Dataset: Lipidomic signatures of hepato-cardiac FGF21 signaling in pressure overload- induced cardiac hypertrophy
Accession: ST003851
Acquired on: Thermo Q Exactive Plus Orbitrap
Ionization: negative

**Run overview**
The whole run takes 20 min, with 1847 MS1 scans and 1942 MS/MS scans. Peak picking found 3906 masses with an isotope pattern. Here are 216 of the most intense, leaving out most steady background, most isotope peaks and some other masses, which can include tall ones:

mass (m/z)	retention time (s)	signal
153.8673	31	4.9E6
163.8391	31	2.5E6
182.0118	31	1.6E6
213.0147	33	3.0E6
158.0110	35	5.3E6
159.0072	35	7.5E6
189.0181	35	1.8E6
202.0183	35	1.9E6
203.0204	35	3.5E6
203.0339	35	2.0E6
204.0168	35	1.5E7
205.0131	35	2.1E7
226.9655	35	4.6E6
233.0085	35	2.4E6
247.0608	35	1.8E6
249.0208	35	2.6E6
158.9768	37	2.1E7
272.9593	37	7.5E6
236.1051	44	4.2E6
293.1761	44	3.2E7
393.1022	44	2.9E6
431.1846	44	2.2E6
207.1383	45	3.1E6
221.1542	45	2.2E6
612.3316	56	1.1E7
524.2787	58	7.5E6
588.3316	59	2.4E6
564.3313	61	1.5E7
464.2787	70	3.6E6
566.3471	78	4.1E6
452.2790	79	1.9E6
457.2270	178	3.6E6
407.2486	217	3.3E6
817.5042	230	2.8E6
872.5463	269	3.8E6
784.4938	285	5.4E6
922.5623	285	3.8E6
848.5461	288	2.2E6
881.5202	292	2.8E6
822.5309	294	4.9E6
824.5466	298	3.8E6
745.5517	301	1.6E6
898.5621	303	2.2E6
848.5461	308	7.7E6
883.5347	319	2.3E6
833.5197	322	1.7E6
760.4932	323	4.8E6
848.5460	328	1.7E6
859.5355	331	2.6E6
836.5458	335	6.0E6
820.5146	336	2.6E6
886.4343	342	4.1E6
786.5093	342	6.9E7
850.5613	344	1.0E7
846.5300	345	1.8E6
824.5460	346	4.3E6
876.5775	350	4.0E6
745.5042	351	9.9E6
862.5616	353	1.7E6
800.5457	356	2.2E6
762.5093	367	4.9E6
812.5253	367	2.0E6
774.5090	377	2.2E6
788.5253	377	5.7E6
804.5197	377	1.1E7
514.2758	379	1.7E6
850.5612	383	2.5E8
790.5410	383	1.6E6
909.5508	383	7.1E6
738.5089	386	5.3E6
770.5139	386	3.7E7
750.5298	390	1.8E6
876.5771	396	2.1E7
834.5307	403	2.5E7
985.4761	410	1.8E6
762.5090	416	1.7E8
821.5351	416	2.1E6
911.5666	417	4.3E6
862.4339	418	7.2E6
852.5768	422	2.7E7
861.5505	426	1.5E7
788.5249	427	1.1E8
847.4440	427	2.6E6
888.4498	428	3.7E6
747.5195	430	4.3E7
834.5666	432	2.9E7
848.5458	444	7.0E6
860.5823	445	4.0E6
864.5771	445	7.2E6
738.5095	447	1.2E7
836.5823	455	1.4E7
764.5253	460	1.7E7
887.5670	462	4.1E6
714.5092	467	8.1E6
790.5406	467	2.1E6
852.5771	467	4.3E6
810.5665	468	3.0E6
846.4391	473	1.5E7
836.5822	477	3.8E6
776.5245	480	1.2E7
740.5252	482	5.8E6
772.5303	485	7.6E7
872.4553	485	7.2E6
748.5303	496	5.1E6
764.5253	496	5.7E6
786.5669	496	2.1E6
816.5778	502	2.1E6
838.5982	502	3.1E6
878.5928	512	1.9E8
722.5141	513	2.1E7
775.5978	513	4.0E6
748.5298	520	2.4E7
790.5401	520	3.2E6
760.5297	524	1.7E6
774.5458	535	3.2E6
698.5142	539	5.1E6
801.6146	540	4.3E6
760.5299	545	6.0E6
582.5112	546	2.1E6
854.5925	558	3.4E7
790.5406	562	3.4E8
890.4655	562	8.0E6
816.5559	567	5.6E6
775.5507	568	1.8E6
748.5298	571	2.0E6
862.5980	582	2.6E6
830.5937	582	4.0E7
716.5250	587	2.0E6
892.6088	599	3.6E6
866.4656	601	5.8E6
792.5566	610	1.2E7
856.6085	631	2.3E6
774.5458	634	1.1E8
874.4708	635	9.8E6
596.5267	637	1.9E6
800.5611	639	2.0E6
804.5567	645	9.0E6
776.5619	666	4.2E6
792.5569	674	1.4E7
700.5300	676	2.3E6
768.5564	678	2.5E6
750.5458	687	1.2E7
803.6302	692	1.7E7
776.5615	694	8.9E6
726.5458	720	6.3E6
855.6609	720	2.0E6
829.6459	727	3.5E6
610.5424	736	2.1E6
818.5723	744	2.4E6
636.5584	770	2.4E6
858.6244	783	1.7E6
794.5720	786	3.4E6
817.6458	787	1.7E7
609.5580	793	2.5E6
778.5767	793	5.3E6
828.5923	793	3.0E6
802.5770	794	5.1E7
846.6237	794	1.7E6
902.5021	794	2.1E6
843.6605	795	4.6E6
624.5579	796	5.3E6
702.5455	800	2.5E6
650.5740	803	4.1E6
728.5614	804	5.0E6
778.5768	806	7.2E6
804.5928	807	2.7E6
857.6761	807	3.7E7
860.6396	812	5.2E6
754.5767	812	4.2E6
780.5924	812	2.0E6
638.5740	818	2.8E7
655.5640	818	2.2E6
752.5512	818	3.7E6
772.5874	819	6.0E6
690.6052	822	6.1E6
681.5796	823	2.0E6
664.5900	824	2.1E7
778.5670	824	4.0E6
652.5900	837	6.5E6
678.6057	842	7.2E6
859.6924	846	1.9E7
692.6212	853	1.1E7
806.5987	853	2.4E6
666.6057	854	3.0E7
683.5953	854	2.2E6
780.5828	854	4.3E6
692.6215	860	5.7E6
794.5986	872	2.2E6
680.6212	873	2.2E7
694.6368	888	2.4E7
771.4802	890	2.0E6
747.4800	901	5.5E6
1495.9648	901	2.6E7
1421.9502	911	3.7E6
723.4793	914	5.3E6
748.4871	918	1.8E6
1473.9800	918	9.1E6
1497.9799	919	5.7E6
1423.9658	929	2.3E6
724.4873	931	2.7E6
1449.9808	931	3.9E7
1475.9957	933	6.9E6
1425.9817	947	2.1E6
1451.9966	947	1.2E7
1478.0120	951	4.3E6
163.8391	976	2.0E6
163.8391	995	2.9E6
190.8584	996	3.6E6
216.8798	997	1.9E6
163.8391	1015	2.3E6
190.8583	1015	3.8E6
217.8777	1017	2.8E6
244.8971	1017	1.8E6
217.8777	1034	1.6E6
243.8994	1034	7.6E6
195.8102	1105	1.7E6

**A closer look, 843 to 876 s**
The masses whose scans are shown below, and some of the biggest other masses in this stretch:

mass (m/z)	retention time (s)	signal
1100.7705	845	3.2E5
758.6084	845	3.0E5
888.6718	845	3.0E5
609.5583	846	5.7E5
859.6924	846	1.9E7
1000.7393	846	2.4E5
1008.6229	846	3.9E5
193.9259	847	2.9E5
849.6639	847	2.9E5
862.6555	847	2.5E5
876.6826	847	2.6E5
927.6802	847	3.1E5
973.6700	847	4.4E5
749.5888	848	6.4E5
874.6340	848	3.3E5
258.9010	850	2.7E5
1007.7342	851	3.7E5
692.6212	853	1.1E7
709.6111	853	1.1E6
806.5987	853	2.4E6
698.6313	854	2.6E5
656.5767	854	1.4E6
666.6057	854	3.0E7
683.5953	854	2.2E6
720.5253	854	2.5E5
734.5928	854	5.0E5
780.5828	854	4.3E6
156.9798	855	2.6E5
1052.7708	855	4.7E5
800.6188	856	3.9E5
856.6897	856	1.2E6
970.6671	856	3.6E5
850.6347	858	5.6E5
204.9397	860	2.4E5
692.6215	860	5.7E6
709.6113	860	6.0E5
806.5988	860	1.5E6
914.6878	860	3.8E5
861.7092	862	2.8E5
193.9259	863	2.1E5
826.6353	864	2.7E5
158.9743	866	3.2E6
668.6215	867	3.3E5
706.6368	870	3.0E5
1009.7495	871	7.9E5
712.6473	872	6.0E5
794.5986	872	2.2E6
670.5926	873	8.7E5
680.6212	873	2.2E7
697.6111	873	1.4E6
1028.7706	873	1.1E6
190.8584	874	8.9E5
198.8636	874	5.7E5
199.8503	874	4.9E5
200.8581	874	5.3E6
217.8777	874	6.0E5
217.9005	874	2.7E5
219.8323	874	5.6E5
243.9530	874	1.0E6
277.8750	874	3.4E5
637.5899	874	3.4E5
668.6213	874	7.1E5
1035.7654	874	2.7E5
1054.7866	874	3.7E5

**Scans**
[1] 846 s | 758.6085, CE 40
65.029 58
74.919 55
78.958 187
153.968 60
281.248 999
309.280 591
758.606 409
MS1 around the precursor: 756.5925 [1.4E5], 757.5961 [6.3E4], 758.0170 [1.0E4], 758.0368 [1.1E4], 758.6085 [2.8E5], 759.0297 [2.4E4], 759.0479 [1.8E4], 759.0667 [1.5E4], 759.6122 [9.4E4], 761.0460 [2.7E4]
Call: Likely formula C43H86NO7P ([M-H]-, ion C43H85NO7P-). Estimated probability 0.99. Likely class: Glycerophospholipids.
Peaks:
  758.606 C43H85NO7P- (precursor)
  309.280 C20H37O2-
  281.248 C18H33O2-

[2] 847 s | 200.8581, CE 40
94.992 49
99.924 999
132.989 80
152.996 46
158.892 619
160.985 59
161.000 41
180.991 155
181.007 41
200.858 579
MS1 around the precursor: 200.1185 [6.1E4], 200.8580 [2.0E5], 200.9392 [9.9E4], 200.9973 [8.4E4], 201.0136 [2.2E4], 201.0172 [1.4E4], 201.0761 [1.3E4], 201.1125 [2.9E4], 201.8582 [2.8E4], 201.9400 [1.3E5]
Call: Likely inorganic or metal-containing ion. Estimated probability 0.80. The spectrum may be mixed.

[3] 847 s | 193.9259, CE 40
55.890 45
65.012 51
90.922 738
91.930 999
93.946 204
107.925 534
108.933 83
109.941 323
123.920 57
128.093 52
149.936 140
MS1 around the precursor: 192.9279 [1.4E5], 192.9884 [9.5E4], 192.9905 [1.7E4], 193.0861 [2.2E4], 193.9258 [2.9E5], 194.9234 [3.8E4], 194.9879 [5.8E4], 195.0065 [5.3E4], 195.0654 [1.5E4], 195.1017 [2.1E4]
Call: Likely inorganic or metal-containing ion. Estimated probability 0.80.

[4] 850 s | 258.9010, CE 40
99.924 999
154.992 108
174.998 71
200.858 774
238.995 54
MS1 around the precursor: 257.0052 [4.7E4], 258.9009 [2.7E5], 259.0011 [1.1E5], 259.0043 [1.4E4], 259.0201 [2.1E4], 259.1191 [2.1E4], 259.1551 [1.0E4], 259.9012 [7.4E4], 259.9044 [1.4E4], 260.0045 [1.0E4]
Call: Likely inorganic or metal-containing ion. Estimated probability 0.80.

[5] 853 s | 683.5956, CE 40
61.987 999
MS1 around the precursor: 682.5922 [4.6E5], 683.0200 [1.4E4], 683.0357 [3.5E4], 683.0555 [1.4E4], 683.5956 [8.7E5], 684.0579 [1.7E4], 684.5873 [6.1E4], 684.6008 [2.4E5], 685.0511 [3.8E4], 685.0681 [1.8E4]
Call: Ion formula probably C40H79N2O6-. Another ion of the same compound would help confirm this. Much of the strong signal is not assigned to this ion.

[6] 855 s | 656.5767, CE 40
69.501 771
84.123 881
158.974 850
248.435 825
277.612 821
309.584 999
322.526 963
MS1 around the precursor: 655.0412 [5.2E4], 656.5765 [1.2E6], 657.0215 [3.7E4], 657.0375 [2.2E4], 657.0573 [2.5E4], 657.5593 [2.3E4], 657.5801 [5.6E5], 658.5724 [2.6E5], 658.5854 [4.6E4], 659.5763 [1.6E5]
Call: Ion formula probably C40H79ClNO3-. Another ion of the same compound would help confirm this. Much of the strong signal is not assigned to this ion.

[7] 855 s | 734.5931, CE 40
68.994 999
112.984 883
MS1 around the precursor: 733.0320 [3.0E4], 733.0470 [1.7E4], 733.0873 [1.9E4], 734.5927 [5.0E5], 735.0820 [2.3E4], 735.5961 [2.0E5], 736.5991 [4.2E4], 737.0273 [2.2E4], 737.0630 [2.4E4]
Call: Comes out with scan 6, and the two masses fit one molecule, C40H79NO3, as [M+Cl]- there and [M+CF3COO]- here. Going by this scan only: Composition C42H81NNaO7-; not identified further. Another ion of the same compound would help confirm this. Much of the strong signal is not assigned to this ion.

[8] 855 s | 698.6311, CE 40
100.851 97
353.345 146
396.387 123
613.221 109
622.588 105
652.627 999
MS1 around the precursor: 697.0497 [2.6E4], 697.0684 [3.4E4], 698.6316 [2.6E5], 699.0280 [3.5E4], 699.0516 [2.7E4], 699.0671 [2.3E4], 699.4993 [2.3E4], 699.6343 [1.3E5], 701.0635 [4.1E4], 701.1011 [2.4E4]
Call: Ion formula probably C42H84NO6-. Another ion of the same compound would help confirm this.

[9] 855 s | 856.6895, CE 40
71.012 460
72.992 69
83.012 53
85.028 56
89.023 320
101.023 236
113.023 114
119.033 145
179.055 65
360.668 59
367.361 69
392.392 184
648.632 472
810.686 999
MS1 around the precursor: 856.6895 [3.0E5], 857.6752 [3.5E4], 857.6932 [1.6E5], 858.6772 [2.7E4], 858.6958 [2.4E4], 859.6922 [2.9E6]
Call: Composition C49H94NO10-; not identified further.

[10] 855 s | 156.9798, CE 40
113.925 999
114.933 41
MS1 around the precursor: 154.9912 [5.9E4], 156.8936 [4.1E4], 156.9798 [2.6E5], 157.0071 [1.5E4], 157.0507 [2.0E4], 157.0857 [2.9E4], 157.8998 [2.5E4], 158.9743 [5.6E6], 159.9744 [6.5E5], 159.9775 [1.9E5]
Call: Likely inorganic or metal-containing ion. This scan alone may not settle the call. Estimated probability 0.73.

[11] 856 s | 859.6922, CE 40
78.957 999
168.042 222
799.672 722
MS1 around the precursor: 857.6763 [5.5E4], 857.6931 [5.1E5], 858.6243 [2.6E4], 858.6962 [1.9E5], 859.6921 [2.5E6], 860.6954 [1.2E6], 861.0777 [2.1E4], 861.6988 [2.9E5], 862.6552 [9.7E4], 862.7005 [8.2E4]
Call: Composition C48H96N2O8P-; not identified further. Much of the strong signal is not assigned to this ion.

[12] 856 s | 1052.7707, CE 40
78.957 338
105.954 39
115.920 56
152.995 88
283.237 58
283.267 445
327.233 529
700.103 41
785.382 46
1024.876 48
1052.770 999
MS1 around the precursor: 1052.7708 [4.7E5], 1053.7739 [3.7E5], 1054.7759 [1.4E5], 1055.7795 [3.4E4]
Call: Likely formula C63H108NO9P ([M-H]-, ion C63H107NO9P-).

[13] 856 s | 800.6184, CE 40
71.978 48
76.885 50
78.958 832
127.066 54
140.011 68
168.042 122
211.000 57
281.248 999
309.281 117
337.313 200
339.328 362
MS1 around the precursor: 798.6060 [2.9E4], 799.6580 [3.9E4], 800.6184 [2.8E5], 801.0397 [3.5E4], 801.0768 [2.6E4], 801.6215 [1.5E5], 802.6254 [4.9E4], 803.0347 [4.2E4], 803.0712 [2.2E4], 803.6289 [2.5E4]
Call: Lipid: PE 18:1_22:0 (C45H88NO8P, [M-H]-).
Peaks:
  309.281 C20H37O2-
  281.248 C18H33O2-
  168.042 C4H11NO4P-
  140.011 C2H7NO4P-

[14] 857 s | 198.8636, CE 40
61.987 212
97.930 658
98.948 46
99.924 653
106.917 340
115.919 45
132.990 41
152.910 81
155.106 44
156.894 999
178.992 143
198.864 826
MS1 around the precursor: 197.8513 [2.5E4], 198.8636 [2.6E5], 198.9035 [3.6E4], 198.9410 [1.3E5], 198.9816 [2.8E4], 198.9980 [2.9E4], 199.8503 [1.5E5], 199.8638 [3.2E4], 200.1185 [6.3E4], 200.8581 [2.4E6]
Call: Likely inorganic or metal-containing ion. Estimated probability 0.80. The spectrum may be mixed.

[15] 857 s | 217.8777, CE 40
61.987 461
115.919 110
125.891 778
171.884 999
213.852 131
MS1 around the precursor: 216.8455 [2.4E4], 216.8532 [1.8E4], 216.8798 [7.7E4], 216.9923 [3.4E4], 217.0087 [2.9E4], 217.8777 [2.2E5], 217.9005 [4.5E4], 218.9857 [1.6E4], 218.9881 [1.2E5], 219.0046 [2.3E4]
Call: Likely inorganic or metal-containing ion. Estimated probability 0.80.

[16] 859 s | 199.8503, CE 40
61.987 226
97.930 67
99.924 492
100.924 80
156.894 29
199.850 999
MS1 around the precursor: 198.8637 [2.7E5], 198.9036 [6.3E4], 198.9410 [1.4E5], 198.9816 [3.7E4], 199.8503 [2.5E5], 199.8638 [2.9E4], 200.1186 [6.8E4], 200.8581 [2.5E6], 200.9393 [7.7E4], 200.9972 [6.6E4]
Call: Likely inorganic or metal-containing ion. Estimated probability 0.80.

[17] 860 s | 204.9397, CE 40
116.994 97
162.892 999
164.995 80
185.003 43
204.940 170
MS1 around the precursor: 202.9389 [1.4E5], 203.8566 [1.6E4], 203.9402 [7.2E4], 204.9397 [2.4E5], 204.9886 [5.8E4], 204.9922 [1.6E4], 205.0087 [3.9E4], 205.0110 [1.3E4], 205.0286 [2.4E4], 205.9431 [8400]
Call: Likely inorganic or metal-containing ion. Estimated probability 0.80.

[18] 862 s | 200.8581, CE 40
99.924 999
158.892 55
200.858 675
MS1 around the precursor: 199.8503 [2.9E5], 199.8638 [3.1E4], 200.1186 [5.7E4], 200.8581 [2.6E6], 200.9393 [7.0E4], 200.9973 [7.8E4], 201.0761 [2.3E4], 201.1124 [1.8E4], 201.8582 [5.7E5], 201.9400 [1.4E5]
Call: Likely inorganic or metal-containing ion. Estimated probability 0.80.

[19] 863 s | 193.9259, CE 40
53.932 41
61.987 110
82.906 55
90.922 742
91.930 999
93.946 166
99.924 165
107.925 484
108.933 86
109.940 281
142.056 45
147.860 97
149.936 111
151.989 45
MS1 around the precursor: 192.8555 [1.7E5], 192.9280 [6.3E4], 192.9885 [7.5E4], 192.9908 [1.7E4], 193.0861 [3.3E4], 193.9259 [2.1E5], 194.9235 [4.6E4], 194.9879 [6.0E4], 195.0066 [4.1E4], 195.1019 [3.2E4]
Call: Likely inorganic or metal-containing ion. Estimated probability 0.80.

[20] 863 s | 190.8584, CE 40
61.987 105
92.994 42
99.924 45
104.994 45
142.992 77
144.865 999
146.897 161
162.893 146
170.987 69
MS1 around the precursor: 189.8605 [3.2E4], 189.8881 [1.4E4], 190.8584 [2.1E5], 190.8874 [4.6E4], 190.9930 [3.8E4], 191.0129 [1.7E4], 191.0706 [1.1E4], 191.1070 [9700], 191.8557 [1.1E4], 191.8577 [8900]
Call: Likely inorganic or metal-containing ion. Estimated probability 0.80.

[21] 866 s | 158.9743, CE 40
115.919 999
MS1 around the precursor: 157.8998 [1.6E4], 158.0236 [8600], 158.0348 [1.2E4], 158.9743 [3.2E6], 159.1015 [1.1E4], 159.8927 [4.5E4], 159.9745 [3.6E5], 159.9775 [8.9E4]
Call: Likely inorganic or metal-containing ion. Estimated probability 0.80.

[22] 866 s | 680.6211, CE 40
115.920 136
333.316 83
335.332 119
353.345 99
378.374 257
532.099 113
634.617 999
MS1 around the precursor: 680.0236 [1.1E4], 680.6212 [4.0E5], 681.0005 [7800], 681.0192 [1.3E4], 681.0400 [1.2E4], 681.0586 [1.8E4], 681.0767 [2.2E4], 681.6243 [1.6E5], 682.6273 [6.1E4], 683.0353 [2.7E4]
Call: Composition C42H82NO5-; not identified further.

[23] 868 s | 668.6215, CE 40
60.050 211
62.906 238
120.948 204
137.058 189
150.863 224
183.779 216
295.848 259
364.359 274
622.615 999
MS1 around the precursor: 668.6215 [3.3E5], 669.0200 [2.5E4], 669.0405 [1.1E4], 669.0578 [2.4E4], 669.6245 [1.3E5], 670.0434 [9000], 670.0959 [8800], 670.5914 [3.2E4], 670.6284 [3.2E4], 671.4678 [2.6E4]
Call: Composition C41H82NO5-; not identified further. Much of the strong signal is not assigned to this ion.

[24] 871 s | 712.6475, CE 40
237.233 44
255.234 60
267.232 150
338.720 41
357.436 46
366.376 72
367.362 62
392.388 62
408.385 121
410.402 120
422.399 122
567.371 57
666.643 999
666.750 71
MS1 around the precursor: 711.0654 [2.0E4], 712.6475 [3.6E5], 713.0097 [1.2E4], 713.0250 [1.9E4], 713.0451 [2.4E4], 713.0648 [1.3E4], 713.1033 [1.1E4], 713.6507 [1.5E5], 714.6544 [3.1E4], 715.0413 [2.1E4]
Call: Composition C43H86NO6-; not identified further.

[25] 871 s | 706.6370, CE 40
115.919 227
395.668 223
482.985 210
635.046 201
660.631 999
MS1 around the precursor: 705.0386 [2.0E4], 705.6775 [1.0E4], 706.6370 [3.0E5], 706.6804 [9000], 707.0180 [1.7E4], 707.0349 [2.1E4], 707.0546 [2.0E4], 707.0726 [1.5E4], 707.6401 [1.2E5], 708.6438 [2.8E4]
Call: Composition C44H84NO5-; not identified further.

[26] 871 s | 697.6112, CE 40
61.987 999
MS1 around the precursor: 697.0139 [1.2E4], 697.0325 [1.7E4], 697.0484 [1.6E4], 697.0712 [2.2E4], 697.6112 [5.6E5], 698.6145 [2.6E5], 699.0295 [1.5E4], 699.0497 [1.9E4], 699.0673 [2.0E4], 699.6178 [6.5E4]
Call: Appears at about the same time as scan 22, and together they fit one molecule, C41H81NO3, as [M+HCOO]- there and [M+NO3]- here. The ion is then C41H81N2O6-.

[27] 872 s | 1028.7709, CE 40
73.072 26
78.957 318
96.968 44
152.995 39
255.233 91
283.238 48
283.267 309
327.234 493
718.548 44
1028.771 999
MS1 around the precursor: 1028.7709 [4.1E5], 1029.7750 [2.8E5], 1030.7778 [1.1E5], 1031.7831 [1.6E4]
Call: Likely formula C61H108NO9P ([M-H]-, ion C61H107NO9P-).

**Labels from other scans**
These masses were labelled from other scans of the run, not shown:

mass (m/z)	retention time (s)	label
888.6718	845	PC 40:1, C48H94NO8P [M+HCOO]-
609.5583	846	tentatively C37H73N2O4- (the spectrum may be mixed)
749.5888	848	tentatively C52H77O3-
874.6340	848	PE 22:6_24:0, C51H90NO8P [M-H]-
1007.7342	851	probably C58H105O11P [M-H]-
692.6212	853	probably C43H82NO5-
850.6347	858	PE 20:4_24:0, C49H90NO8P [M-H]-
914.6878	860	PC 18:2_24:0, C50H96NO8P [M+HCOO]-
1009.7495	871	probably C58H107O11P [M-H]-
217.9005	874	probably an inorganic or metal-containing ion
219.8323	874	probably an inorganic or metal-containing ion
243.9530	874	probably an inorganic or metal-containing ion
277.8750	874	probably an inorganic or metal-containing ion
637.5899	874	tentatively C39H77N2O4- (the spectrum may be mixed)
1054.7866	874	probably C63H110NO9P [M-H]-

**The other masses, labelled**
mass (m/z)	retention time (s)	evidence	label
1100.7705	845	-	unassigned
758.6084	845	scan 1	probably C43H86NO7P [M-H]-
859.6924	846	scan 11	probably C48H96N2O8P- (the spectrum may be mixed), which with 849.6639, 876.6826 and 927.6802 fits [M+HCOO]- of C47H95N2O6P
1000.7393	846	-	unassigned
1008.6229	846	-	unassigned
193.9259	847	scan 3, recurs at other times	probably an inorganic or metal-containing ion (perhaps background, or a peak's tail)
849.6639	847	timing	probably [M+Cl]- of the molecule that gives 859.6924 (C47H95N2O6P)
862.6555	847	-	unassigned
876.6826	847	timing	probably [M+NO3]- of the molecule that gives 859.6924 (C47H95N2O6P)
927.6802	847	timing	probably [M+HCOO+HCOONa]- of the molecule that gives 859.6924 (C47H95N2O6P)
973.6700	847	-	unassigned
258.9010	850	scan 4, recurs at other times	probably an inorganic or metal-containing ion (perhaps background, or a peak's tail)
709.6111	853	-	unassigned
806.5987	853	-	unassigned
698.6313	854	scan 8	tentatively C42H84NO6-
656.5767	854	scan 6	tentatively C40H79ClNO3- (the spectrum may be mixed), which with 666.6057 and 683.5953 fits [M+Cl]- of C40H79NO3
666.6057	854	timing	probably [M+HCOO]- of the molecule that gives 656.5767 (tentatively C40H79NO3)
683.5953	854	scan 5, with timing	probably [M+NO3]- of the molecule that gives 656.5767 (tentatively C40H79NO3)
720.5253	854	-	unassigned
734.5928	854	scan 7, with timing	probably C42H81NNaO7- (the spectrum may be mixed), though it may just be [M+CF3COO]- of the molecule that gives 656.5767 (tentatively C40H79NO3)
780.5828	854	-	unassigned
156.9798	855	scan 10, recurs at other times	probably an inorganic or metal-containing ion (perhaps background, or a peak's tail)
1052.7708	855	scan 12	probably C63H108NO9P [M-H]-
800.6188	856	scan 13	PE 18:1_22:0, C45H88NO8P [M-H]-
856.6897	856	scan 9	probably C49H94NO10-
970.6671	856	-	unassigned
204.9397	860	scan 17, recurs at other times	probably an inorganic or metal-containing ion (perhaps background, or a peak's tail)
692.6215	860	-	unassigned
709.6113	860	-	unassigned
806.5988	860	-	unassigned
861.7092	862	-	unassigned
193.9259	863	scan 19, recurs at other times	probably an inorganic or metal-containing ion (perhaps background, or a peak's tail)
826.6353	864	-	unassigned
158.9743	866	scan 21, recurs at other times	probably an inorganic or metal-containing ion (perhaps background, or a peak's tail)
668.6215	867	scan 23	probably C41H82NO5- (the spectrum may be mixed)
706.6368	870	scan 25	probably C44H84NO5-
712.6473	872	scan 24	probably C43H86NO6-
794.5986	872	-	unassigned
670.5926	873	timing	probably [M+Cl]- of the molecule that gives 680.6212 (C41H81NO3)
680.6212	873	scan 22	probably C42H82NO5-, which with 670.5926 and 697.6111 fits [M+HCOO]- of C41H81NO3
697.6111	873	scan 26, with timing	probably [M+NO3]- of the molecule that gives 680.6212 (C41H81NO3)
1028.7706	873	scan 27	probably C61H108NO9P [M-H]-
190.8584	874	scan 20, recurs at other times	probably an inorganic or metal-containing ion (perhaps background, or a peak's tail)
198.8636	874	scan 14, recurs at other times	probably an inorganic or metal-containing ion (perhaps background, or a peak's tail)
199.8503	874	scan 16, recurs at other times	probably an inorganic or metal-containing ion (perhaps background, or a peak's tail)
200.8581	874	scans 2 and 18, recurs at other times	probably an inorganic or metal-containing ion (perhaps background, or a peak's tail)
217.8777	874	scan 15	probably an inorganic or metal-containing ion
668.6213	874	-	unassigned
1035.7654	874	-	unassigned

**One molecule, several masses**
- At 846 s, 4 masses probably come from one molecule, C47H95N2O6P: 859.6924 [M+HCOO]-, 849.6639 [M+Cl]-, 876.6826 [M+NO3]- and 927.6802 [M+HCOO+HCOONa]-.
- At 854 s, 3 masses probably come from one molecule, C40H79NO3: 656.5767 [M+Cl]-, 666.6057 [M+HCOO]- and 683.5953 [M+NO3]-.
- At 873 s, 3 masses probably come from one molecule, C41H81NO3: 680.6212 [M+HCOO]-, 670.5926 [M+Cl]- and 697.6111 [M+NO3]-.